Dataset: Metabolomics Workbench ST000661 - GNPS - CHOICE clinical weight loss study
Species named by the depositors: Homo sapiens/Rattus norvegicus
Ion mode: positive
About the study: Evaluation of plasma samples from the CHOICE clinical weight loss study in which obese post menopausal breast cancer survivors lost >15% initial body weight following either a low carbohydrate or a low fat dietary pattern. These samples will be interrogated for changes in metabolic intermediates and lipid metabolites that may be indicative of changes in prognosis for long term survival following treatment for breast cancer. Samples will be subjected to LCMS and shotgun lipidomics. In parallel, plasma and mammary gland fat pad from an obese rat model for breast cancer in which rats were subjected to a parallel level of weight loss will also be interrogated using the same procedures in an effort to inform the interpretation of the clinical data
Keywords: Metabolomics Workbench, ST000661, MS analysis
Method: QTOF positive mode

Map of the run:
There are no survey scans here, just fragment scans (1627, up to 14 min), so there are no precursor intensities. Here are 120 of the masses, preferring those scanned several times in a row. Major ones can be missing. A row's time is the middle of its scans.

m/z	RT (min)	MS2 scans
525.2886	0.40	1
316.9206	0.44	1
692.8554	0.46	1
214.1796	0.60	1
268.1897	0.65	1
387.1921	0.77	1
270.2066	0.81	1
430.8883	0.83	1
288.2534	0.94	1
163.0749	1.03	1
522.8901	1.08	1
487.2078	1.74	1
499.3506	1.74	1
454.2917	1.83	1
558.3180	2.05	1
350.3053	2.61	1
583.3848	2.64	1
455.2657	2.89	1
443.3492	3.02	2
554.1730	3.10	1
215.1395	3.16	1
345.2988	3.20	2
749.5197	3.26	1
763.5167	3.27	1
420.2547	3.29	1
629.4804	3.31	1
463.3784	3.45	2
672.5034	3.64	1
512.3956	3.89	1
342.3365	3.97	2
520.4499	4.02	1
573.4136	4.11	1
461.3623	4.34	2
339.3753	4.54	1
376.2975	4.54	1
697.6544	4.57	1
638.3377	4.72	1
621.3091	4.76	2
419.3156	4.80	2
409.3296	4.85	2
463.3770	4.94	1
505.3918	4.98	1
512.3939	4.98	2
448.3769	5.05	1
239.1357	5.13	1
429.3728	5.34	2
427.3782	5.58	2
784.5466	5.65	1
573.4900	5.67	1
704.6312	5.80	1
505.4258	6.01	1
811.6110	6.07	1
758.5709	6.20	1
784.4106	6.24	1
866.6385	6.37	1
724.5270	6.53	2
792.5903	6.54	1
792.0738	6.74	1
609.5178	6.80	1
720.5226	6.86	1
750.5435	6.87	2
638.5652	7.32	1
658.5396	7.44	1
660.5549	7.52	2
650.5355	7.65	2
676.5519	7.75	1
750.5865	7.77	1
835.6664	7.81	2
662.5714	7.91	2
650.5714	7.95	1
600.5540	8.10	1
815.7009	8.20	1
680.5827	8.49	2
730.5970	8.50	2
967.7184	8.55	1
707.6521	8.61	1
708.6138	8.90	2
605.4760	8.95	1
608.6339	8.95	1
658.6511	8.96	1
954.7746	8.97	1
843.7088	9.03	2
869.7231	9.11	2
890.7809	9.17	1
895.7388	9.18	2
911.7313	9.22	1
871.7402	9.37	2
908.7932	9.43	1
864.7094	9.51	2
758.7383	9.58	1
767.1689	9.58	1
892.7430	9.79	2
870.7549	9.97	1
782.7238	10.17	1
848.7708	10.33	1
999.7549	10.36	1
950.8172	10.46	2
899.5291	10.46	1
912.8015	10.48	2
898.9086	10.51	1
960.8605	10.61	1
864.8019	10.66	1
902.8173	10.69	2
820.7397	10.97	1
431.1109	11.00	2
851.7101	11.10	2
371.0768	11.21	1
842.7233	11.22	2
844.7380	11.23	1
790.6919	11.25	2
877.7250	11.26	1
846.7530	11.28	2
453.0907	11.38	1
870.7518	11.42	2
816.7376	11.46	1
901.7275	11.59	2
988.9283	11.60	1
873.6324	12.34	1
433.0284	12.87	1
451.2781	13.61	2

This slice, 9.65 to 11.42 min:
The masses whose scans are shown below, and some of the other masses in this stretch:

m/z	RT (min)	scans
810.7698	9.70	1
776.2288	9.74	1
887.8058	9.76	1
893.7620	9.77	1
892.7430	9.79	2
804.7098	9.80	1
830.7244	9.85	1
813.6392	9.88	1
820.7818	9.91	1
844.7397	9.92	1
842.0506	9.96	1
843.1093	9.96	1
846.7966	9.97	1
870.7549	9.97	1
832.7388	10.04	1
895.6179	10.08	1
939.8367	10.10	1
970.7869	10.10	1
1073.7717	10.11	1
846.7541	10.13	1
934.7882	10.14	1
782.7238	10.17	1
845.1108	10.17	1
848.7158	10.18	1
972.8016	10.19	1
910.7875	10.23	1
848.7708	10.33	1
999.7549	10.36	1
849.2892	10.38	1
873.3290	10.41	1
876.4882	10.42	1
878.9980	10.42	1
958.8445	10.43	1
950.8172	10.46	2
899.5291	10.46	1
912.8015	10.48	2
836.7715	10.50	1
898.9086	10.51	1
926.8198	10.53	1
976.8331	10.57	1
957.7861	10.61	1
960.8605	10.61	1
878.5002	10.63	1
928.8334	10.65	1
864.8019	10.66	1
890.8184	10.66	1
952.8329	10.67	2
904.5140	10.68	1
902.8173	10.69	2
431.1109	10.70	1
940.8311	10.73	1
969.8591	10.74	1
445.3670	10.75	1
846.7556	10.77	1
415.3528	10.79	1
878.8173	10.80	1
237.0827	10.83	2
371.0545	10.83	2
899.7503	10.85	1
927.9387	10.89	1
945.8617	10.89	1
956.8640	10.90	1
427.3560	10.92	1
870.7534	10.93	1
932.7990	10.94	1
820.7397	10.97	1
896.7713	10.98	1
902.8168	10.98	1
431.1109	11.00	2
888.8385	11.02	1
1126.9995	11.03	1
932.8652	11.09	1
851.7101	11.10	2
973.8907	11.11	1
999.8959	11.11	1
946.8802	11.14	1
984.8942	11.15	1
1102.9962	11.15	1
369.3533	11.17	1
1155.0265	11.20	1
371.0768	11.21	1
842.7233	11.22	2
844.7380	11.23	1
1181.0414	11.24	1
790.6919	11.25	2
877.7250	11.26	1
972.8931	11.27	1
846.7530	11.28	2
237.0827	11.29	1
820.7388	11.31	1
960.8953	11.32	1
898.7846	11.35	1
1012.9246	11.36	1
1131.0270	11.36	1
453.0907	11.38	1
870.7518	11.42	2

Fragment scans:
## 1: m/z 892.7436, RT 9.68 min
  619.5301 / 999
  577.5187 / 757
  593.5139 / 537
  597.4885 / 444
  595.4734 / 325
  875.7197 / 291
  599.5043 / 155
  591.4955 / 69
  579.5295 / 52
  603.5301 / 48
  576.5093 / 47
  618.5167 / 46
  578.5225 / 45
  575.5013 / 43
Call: triacylglycerol; TG 54:8; C57H94O6; [M+NH4]+.
Assigned peaks:
- 619.5301: C39H71O5+
- 599.5043: C39H67O4+
- 597.4885: C39H65O4+
- 595.4734: C39H63O4+
- 593.5139: C37H69O5+
- 591.4955: C37H67O5+
- 577.5187: C37H69O4+
- 575.5013: C37H67O4+

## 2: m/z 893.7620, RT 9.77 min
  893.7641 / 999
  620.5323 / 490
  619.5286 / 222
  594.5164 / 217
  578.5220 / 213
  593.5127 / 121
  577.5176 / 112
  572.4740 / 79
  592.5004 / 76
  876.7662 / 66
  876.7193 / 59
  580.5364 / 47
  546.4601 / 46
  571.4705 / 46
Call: Best ion formula, uncertain: C58H101O6+. Another ion of the same compound would help confirm this.

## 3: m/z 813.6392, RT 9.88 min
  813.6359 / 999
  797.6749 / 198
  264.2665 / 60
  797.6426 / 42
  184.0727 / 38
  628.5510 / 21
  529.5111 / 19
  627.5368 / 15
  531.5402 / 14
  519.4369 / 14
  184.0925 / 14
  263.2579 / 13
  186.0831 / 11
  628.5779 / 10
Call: Ion formula C49H90KO6+; adduct and structure open. Another ion of the same compound would help confirm this.

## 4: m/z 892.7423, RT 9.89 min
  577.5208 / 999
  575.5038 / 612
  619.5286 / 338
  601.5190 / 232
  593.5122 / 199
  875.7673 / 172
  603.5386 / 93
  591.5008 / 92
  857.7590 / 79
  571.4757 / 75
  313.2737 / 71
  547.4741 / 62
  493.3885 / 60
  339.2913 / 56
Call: Best ion formula, uncertain: C55H99NNaO6+. Another ion of the same compound would help confirm this. (p = 0.73).
Assigned peaks:
- 603.5386: C39H71O4+
- 591.5008: C37H67O5+
- 571.4757: C37H63O4+
- 547.4741: C35H63O4+
- 339.2913: C21H39O3+
- 313.2737: C19H37O3+

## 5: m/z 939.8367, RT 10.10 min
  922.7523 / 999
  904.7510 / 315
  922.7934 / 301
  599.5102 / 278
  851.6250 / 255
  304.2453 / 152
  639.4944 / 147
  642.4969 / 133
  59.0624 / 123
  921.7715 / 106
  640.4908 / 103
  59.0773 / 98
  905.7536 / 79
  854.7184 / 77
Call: Best ion formula, uncertain: C61H111O6+.

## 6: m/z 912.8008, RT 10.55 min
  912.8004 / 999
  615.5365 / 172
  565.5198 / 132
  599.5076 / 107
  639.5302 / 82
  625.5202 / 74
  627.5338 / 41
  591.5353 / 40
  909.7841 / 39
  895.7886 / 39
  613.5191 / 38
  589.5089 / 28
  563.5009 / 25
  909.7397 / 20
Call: Ion formula C58H106NO6+; adduct and structure open. (p = 0.96). Class: Glycerolipids.
Assigned peaks:
- 912.8004: precursor
- 627.5338: C41H71O4+
- 625.5202: C41H69O4+
- 615.5365: C40H71O4+
- 613.5191: C40H69O4+
- 599.5076: C39H67O4+
- 591.5353: C38H71O4+
- 589.5089: C37H67NO4+•
- 565.5198: C36H69O4+
- 563.5009: C36H67O4+

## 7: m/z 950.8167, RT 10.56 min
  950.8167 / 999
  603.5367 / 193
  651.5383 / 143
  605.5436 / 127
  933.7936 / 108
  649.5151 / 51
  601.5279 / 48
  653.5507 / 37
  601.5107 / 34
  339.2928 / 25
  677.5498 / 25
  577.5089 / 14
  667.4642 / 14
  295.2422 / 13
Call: Ion formula C61H108NO6+; adduct and structure open. (p = 1.00).
Assigned peaks:
- 950.8167: precursor
- 933.7936: C61H105O6+
- 677.5498: C45H73O4+
- 653.5507: C43H73O4+
- 651.5383: C43H71O4+
- 603.5367: C39H71O4+
- 601.5107: C38H67NO4+•
- 339.2928: C24H37N+•
- 295.2422: C22H31+

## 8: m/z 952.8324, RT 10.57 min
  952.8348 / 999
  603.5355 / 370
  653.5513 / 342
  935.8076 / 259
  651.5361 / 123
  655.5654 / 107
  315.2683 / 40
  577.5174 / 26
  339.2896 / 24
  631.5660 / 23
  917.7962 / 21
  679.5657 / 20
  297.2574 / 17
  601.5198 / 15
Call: triacylglycerol; TG 58:6; C61H106O6; [M+NH4]+.
Assigned peaks:
- 952.8348: precursor
- 935.8076: C61H107O6+
- 917.7962: C61H105O5+
- 679.5657: C45H75O4+
- 655.5654: C43H75O4+
- 653.5513: C43H73O4+
- 651.5361: C43H71O4+
- 631.5660: C41H75O4+
- 603.5355: C39H71O4+
- 601.5198: C39H69O4+
- 577.5174: C37H69O4+
- 339.2896: C21H39O3+
- 315.2683: C22H35O+
- 297.2574: C22H33+

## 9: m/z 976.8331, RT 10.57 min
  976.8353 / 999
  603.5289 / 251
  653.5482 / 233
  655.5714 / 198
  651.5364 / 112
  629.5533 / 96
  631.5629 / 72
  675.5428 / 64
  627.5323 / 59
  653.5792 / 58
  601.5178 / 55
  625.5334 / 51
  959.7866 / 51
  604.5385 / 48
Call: Ion formula C63H110NO6+; adduct and structure open. (p = 0.96). Class: Glycerolipids.
Assigned peaks:
- 976.8353: precursor
- 675.5428: C41H73NO6+•
- 653.5482: C43H73O4+
- 651.5364: C43H71O4+
- 631.5629: C41H75O4+
- 629.5533: C41H73O4+
- 627.5323: C41H71O4+
- 601.5178: C39H69O4+

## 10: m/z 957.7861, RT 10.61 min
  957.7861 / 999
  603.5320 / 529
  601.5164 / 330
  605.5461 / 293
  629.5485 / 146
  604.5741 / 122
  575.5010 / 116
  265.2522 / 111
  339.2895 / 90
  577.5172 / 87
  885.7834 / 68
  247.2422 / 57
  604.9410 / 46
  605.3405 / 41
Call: Elutes with scan 8, and together they fit one molecule, C61H106O6, as [M+NH4]+ there and [M+Na]+ here. That would make the ion C61H106NaO6+.
Assigned peaks:
- 957.7861: precursor
- 605.5461: C37H74NaO4+
- 247.2422: C18H31+

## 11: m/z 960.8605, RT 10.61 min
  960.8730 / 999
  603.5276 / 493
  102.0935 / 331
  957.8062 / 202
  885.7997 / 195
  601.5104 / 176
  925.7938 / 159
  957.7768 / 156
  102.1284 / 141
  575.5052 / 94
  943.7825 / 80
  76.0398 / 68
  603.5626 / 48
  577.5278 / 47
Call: Low-mass fragments fit 102.1284 C6H16N+, 76.0398 C2H6NO2+.

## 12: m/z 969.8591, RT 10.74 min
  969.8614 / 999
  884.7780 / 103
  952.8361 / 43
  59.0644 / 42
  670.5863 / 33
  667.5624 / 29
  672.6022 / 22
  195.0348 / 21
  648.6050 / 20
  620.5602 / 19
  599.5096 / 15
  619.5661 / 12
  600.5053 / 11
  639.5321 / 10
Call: Best ion formula, uncertain: C61H113N2O6+. Another ion of the same compound would help confirm this. (p = 0.69).
Assigned peaks:
- 969.8614: precursor
- 952.8361: C61H110NO6+
- 667.5624: C39H75N2O6+
- 620.5602: C39H74NO4+

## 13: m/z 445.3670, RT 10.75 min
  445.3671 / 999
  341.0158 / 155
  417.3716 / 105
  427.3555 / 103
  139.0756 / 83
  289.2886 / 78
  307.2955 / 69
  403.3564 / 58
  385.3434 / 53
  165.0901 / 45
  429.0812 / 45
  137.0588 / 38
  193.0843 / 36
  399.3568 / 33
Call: Ion formula C29H49O3+; adduct and structure open. A better scan would help confirm this.

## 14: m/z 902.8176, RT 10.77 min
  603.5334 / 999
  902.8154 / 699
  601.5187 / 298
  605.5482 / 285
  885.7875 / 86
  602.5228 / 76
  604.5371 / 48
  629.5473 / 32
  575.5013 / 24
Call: Level 3: TG 54:3 | C57H104O6 | [M+NH4]+.
Assigned peaks:
- 902.8154: precursor
- 885.7875: C57H105O6+
- 605.5482: C39H73O4+
- 603.5334: C39H71O4+
- 601.5187: C39H69O4+

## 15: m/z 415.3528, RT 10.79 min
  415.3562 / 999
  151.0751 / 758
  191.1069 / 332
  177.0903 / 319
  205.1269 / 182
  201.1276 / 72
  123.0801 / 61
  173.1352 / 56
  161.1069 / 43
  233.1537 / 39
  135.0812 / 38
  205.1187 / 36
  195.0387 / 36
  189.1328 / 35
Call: Formula candidates: C23H47N2O4+, score 0.51. If right, neutral C23H46N2O4, [M+H]+. If C23H47N2O4+: fragment formulas: 205.1187 C8H17N2O4+, 201.1276 C14H17O+, 191.1069 C12H15O2+, 177.0903 C11H13O2+, 161.1069 C10H13N2+, 151.0751 C9H11O2+, 135.0812 C9H11O+, 123.0801 C8H11O+.

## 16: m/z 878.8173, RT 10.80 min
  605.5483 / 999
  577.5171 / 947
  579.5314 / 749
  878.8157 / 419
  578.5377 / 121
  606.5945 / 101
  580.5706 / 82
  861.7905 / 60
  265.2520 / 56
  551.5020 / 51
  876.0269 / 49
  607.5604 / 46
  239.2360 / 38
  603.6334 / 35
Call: Lipid: TG 52:1 (C55H104O6, [M+NH4]+).
Assigned peaks:
- 878.8157: precursor
- 861.7905: C55H105O6+
- 605.5483: C39H73O4+
- 580.5706: C37H74NO3+
- 577.5171: C37H69O4+
- 551.5020: C35H67O4+
- 265.2520: C18H33O+

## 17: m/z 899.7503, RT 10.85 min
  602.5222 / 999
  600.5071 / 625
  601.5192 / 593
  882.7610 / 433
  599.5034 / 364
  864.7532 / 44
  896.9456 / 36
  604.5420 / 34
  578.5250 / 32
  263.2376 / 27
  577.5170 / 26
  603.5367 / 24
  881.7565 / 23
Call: Elutes with scan 16, and the two masses fit one molecule, C55H104O6, as [M+NH4]+ there and [M+K]+ here. That would make the ion C55H104KO6+.

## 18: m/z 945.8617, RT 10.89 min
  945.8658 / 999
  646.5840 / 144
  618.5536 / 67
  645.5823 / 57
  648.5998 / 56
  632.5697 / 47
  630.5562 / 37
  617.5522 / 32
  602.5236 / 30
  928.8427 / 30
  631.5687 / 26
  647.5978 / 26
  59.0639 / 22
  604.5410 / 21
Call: Best ion formula, uncertain: C60H114NO6+. What was isolated is the M+1 isotope of that ion.

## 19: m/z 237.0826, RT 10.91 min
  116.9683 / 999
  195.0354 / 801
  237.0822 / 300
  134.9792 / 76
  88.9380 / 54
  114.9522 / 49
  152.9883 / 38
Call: Reads as inorganic or metal-containing ion. (p = 0.93)

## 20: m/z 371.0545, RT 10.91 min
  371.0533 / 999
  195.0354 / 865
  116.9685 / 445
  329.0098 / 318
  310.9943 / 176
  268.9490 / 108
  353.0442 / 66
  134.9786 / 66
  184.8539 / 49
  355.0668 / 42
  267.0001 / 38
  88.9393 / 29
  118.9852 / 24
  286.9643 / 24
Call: Reads as metal adduct ion. (p = 0.78)

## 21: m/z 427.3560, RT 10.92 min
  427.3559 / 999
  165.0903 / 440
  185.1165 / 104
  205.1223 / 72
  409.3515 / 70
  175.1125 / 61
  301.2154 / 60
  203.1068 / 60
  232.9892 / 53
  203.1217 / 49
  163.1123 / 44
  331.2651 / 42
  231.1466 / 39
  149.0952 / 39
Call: Best ion formula, uncertain: C29H47O2+. (p = 0.60).
Assigned peaks:
- 427.3559: precursor
- 331.2651: C22H35O2+
- 301.2154: C20H29O2+
- 205.1223: C13H17O2+
- 203.1068: C13H15O2+
- 175.1125: C12H15O+
- 165.0903: C10H13O2+
- 163.1123: C11H15O+
- 149.0952: C10H13O+
Ranked candidates for C29H46O2 [M+H]+:
- CC(C)=CCCC(C)=CCCC(C)CCCC1(C)CCc2c(C)c(O)c(C)c(C)c2O1, p=0.36
- Cc1c(C)c2c(c(C)c1O)CCC(C)(CCCC(C)CC=CC(C)C=CCC(C)C)O2, p=0.06
- C=CC(C(C)CCC=C(C)CCCC(C)C)C1(C)CCc2c(C)c(O)c(C)c(C)c2O1, p=0.03
- something else, p=0.55

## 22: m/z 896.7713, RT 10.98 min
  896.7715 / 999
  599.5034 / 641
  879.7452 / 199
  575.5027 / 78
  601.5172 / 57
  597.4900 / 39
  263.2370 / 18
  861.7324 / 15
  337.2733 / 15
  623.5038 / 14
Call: triacylglycerol; TG 54:6; C57H98O6; [M+NH4]+. Sum composition; the individual chains are not resolved.
Assigned peaks:
- 896.7715: precursor
- 879.7452: C57H99O6+
- 601.5172: C39H69O4+
- 599.5034: C39H67O4+
- 597.4900: C39H65O4+
- 575.5027: C37H67O4+

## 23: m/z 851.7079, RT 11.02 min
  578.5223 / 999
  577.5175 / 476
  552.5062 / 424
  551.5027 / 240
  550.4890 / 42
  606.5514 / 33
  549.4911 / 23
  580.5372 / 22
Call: Best ion formula, uncertain: C53H96NaO6+.

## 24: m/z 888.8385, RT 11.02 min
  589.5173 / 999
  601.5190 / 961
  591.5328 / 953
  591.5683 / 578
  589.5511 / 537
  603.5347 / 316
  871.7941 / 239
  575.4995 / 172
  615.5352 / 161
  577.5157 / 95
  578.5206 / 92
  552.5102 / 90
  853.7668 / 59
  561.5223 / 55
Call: Best ion formula, uncertain: C57H110NO5+.
Assigned peaks:
- 603.5347: C39H71O4+
- 591.5683: C39H75O3+
- 591.5328: C38H71O4+
- 589.5173: C38H69O4+
- 561.5223: C37H69O3+

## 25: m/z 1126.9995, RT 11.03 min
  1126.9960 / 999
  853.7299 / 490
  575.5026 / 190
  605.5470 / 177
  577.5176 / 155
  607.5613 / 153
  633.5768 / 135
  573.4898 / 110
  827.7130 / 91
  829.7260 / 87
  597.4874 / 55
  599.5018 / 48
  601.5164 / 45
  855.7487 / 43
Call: Best ion formula, uncertain: C71H132NO8+.

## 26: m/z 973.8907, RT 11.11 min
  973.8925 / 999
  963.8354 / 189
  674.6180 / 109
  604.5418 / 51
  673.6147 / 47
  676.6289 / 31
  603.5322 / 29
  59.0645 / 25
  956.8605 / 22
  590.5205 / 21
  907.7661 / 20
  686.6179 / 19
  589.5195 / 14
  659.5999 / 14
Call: Ion formula C61H117N2O6+; adduct and structure open. Another ion of the same compound would help confirm this. (p = 0.97).
Assigned peaks:
- 973.8925: precursor
- 956.8605: C61H114NO6+
- 676.6289: C43H82NO4+
- 673.6147: C44H81O4+
- 659.5999: C43H79O4+

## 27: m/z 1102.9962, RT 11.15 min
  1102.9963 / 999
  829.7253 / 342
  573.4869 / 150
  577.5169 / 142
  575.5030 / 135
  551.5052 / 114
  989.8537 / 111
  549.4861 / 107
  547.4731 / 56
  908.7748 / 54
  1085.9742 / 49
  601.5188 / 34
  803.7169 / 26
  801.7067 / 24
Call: Best ion formula, uncertain: C69H132NO8+.

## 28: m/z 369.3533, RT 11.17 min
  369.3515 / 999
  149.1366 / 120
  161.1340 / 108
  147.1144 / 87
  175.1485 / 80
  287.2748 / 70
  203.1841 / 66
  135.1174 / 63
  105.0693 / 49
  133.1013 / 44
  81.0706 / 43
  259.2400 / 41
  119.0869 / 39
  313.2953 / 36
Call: Ion formula C27H45+; adduct and structure open. A better scan would help confirm this.

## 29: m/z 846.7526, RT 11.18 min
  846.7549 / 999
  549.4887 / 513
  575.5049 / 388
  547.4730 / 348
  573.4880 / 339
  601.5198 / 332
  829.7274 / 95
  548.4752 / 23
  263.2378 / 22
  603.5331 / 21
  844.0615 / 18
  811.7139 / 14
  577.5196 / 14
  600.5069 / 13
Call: [M+NH4]+ of TG 50:3, C53H96O6 (rule-based lipid annotation). Only the total of carbons and double bonds is known.
Assigned peaks:
- 846.7549: precursor
- 829.7274: C53H97O6+
- 603.5331: C39H71O4+
- 601.5198: C39H69O4+
- 575.5049: C37H67O4+
- 573.4880: C37H65O4+
- 549.4887: C35H65O4+
- 547.4730: C35H63O4+
- 263.2378: C18H31O+

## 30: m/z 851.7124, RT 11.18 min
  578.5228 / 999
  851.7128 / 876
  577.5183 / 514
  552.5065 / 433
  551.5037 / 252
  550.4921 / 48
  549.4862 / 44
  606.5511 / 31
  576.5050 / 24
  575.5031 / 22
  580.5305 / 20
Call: Best ion formula, uncertain: C53H96NaO6+.

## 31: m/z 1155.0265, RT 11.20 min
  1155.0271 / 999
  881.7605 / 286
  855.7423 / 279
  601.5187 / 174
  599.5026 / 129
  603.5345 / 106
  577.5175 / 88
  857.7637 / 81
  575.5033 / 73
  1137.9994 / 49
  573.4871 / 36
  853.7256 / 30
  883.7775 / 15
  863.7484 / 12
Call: Ion C73H136NO8+, likely [M+NH4]+ of C73H132O8; structure open. (p = 0.99). Class: Glycerolipids.
Assigned peaks:
- 1155.0271: precursor
- 1137.9994: C73H133O8+
- 883.7775: C57H103O6+
- 881.7605: C57H101O6+
- 857.7637: C55H101O6+
- 855.7423: C55H99O6+
- 853.7256: C55H97O6+
Ranked candidates for C73H132O8 [M+NH4]+:
- CCCCCC=CCC=CCCCCCCCC(=O)OCC(COC(=O)CCCCCCCC=CCC=CCCCCC)OC(=O)CCCCCCCC(CCCCCCCCC)OC(=O)CCCCCCCCCCCCCCC, p=0.22
- CCCCCC=CCC=CCCCCCCCC(=O)OCC(COC(=O)CCCCCCCC=CCC=CCCCCC)OC(=O)CCCCCC(CCCCCCCCCCC)OC(=O)CCCCCCCCCCCCCCC, p=0.18
- CCCCCC=CCC=CCCCCCCCC(=O)OCC(COC(=O)CCCCCCCC=CCC=CCCCCC)OC(=O)CCCC(CCCCCCCCCCCCC)OC(=O)CCCCCCCCCCCCCCC, p=0.13
- something else, p=0.47

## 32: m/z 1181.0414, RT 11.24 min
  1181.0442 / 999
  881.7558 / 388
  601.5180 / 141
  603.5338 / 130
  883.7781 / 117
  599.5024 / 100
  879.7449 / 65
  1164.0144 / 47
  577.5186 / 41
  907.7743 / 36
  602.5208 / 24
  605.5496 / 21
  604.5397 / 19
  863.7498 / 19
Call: Best ion formula, uncertain: C75H138NO8+. (p = 0.65). Class: Glycerolipids.
Assigned peaks:
- 1181.0442: precursor
- 1164.0144: C75H135O8+
- 907.7743: C59H103O6+
- 883.7781: C57H103O6+
- 881.7558: C57H101O6+
- 879.7449: C57H99O6+
- 863.7498: C57H99O5+

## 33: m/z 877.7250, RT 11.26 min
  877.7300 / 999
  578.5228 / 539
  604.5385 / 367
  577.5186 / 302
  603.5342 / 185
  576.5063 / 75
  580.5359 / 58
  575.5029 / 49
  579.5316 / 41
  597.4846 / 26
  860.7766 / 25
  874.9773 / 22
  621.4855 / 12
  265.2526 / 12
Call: Best ion formula, uncertain: C55H98NaO6+.
Assigned peaks:
- 877.7300: precursor
- 597.4846: C37H66NaO4+
- 579.5316: C35H72NaO4+

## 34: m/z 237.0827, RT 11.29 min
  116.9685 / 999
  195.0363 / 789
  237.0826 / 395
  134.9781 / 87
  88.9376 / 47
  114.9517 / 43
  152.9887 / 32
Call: Reads as inorganic or metal-containing ion. (p = 0.93)

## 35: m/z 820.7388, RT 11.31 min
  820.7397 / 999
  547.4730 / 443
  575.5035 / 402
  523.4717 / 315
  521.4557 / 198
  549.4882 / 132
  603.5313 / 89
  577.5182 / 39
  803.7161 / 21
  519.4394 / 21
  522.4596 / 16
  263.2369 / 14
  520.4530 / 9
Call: Lipid: TG 48:2 (C51H94O6, [M+NH4]+). Sum composition; the individual chains are not resolved.
Assigned peaks:
- 820.7397: precursor
- 803.7161: C51H95O6+
- 577.5182: C37H69O4+
- 575.5035: C37H67O4+
- 549.4882: C35H65O4+
- 547.4730: C35H63O4+
- 523.4717: C33H63O4+
- 521.4557: C33H61O4+
- 519.4394: C33H59O4+

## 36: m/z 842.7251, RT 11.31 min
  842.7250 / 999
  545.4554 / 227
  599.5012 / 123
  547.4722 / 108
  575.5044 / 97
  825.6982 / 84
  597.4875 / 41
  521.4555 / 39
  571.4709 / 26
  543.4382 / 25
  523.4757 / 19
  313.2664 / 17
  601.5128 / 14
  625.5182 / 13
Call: [M+NH4]+ of TG 50:5, C53H92O6 (rule-based lipid annotation).
Assigned peaks:
- 842.7250: precursor
- 825.6982: C53H93O6+
- 625.5182: C41H69O4+
- 599.5012: C39H67O4+
- 597.4875: C39H65O4+
- 575.5044: C37H67O4+
- 571.4709: C37H63O4+
- 547.4722: C35H63O4+
- 545.4554: C35H61O4+
- 543.4382: C35H59O4+
- 521.4555: C33H61O4+

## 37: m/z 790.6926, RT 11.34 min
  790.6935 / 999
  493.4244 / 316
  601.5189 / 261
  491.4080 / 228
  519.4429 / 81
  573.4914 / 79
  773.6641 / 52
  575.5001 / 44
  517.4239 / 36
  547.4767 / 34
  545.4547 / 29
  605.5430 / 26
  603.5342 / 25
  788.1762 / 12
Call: triacylglycerol; TG 46:3; C49H88O6; [M+NH4]+.
Assigned peaks:
- 790.6935: precursor
- 773.6641: C49H89O6+
- 603.5342: C39H71O4+
- 601.5189: C39H69O4+
- 573.4914: C37H65O4+
- 545.4547: C35H61O4+
- 519.4429: C33H59O4+
- 517.4239: C33H57O4+
- 493.4244: C31H57O4+
- 491.4080: C31H55O4+

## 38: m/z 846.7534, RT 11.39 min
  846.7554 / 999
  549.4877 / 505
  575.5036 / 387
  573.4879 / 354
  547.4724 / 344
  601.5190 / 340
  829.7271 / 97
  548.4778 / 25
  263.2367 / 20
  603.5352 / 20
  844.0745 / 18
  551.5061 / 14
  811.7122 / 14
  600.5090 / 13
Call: Level 3: TG 50:3 | C53H96O6 | [M+NH4]+. Only the total of carbons and double bonds is known.
Assigned peaks:
- 846.7554: precursor
- 829.7271: C53H97O6+
- 601.5190: C39H69O4+
- 575.5036: C37H67O4+
- 573.4879: C37H65O4+
- 549.4877: C35H65O4+
- 547.4724: C35H63O4+
- 263.2367: C18H31O+

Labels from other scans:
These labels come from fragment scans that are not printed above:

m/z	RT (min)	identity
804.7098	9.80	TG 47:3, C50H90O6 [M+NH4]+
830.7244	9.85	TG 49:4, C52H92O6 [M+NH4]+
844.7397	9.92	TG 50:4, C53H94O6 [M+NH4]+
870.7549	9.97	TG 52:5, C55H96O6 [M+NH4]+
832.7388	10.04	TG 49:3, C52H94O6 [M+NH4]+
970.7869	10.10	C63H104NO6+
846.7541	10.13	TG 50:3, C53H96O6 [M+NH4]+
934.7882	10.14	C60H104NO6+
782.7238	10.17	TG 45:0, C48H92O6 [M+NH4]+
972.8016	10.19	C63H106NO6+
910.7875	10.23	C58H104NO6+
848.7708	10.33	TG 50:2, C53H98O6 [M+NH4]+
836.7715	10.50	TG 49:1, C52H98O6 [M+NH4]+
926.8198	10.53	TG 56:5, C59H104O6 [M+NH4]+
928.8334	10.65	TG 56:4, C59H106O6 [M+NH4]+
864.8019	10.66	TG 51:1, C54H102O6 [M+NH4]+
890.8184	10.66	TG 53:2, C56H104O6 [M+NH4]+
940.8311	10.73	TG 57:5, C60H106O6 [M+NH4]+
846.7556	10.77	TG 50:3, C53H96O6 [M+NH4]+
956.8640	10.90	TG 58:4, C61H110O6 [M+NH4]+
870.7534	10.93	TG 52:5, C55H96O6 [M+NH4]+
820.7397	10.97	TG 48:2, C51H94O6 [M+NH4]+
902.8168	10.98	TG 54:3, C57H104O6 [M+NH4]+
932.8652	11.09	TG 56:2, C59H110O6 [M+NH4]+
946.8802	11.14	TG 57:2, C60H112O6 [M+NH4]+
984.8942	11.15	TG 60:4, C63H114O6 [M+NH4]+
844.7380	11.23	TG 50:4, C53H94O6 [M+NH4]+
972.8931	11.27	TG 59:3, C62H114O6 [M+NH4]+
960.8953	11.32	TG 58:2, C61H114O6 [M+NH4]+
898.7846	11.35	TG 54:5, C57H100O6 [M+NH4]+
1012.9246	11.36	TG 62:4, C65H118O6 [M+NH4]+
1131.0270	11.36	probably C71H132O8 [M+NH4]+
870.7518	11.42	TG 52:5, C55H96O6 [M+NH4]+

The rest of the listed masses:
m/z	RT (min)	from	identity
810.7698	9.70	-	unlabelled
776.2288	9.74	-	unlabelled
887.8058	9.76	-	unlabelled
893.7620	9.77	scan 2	tentatively C58H101O6+
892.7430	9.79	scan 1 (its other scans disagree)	TG 54:8, C57H94O6 [M+NH4]+
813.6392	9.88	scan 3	probably C49H90KO6+
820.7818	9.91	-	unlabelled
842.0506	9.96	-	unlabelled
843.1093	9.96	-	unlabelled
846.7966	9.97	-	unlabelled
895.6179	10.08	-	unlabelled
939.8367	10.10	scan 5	tentatively C61H111O6+
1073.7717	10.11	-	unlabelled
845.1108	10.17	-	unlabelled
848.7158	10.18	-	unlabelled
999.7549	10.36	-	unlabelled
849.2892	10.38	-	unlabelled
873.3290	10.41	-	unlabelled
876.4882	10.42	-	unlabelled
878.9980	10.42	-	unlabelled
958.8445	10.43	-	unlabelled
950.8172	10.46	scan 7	C61H108NO6+
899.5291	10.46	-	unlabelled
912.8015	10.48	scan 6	C58H106NO6+
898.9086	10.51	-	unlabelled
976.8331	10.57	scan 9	C63H110NO6+
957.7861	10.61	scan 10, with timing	probably [M+Na]+ of the molecule that gives 952.8329 (TG 58:6)
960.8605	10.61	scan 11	unlabelled
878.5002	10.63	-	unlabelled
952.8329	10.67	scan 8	TG 58:6, C61H106O6 [M+NH4]+
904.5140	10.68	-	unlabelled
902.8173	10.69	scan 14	TG 54:3, C57H104O6 [M+NH4]+
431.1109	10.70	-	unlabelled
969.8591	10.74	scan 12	tentatively C61H113N2O6+
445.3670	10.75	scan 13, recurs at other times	probably C29H49O3+ (perhaps background, or a peak's tail)
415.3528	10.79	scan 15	unlabelled
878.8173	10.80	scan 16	TG 52:1, C55H104O6 [M+NH4]+
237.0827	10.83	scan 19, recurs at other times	probably an inorganic or metal-containing ion (perhaps background, or a peak's tail)
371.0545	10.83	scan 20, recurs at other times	probably a metal adduct ion (perhaps background, or a peak's tail)
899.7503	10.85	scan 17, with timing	probably [M+K]+ of the molecule that gives 878.8173 (TG 52:1)
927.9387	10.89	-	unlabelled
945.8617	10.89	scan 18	perhaps an isotope peak of C60H114NO6+
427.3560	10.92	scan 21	tentatively C29H47O2+
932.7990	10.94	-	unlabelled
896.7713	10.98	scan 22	TG 54:6, C57H98O6 [M+NH4]+
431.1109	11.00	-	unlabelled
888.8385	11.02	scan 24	tentatively C57H110NO5+
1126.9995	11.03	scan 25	tentatively C71H132NO8+
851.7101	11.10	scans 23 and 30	tentatively C53H96NaO6+
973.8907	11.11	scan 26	probably C61H117N2O6+
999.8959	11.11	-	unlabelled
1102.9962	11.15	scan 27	tentatively C69H132NO8+
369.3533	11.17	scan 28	probably C27H45+
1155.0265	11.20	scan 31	probably C73H132O8 [M+NH4]+
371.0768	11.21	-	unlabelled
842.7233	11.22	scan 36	TG 50:5, C53H92O6 [M+NH4]+
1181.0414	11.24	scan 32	tentatively C75H138NO8+
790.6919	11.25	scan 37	TG 46:3, C49H88O6 [M+NH4]+
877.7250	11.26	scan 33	tentatively C55H98NaO6+
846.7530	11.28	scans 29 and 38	TG 50:3, C53H96O6 [M+NH4]+
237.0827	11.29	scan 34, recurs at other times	probably an inorganic or metal-containing ion (perhaps background, or a peak's tail)
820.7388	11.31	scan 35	TG 48:2, C51H94O6 [M+NH4]+
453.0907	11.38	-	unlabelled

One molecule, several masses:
- At 10.67 min, 2 masses probably come from one molecule, TG 58:6 (C61H106O6): 952.8329 [M+NH4]+ and 957.7861 [M+Na]+.
- At 10.80 min, 2 masses probably come from one molecule, TG 52:1 (C55H104O6): 878.8173 [M+NH4]+ and 899.7503 [M+K]+.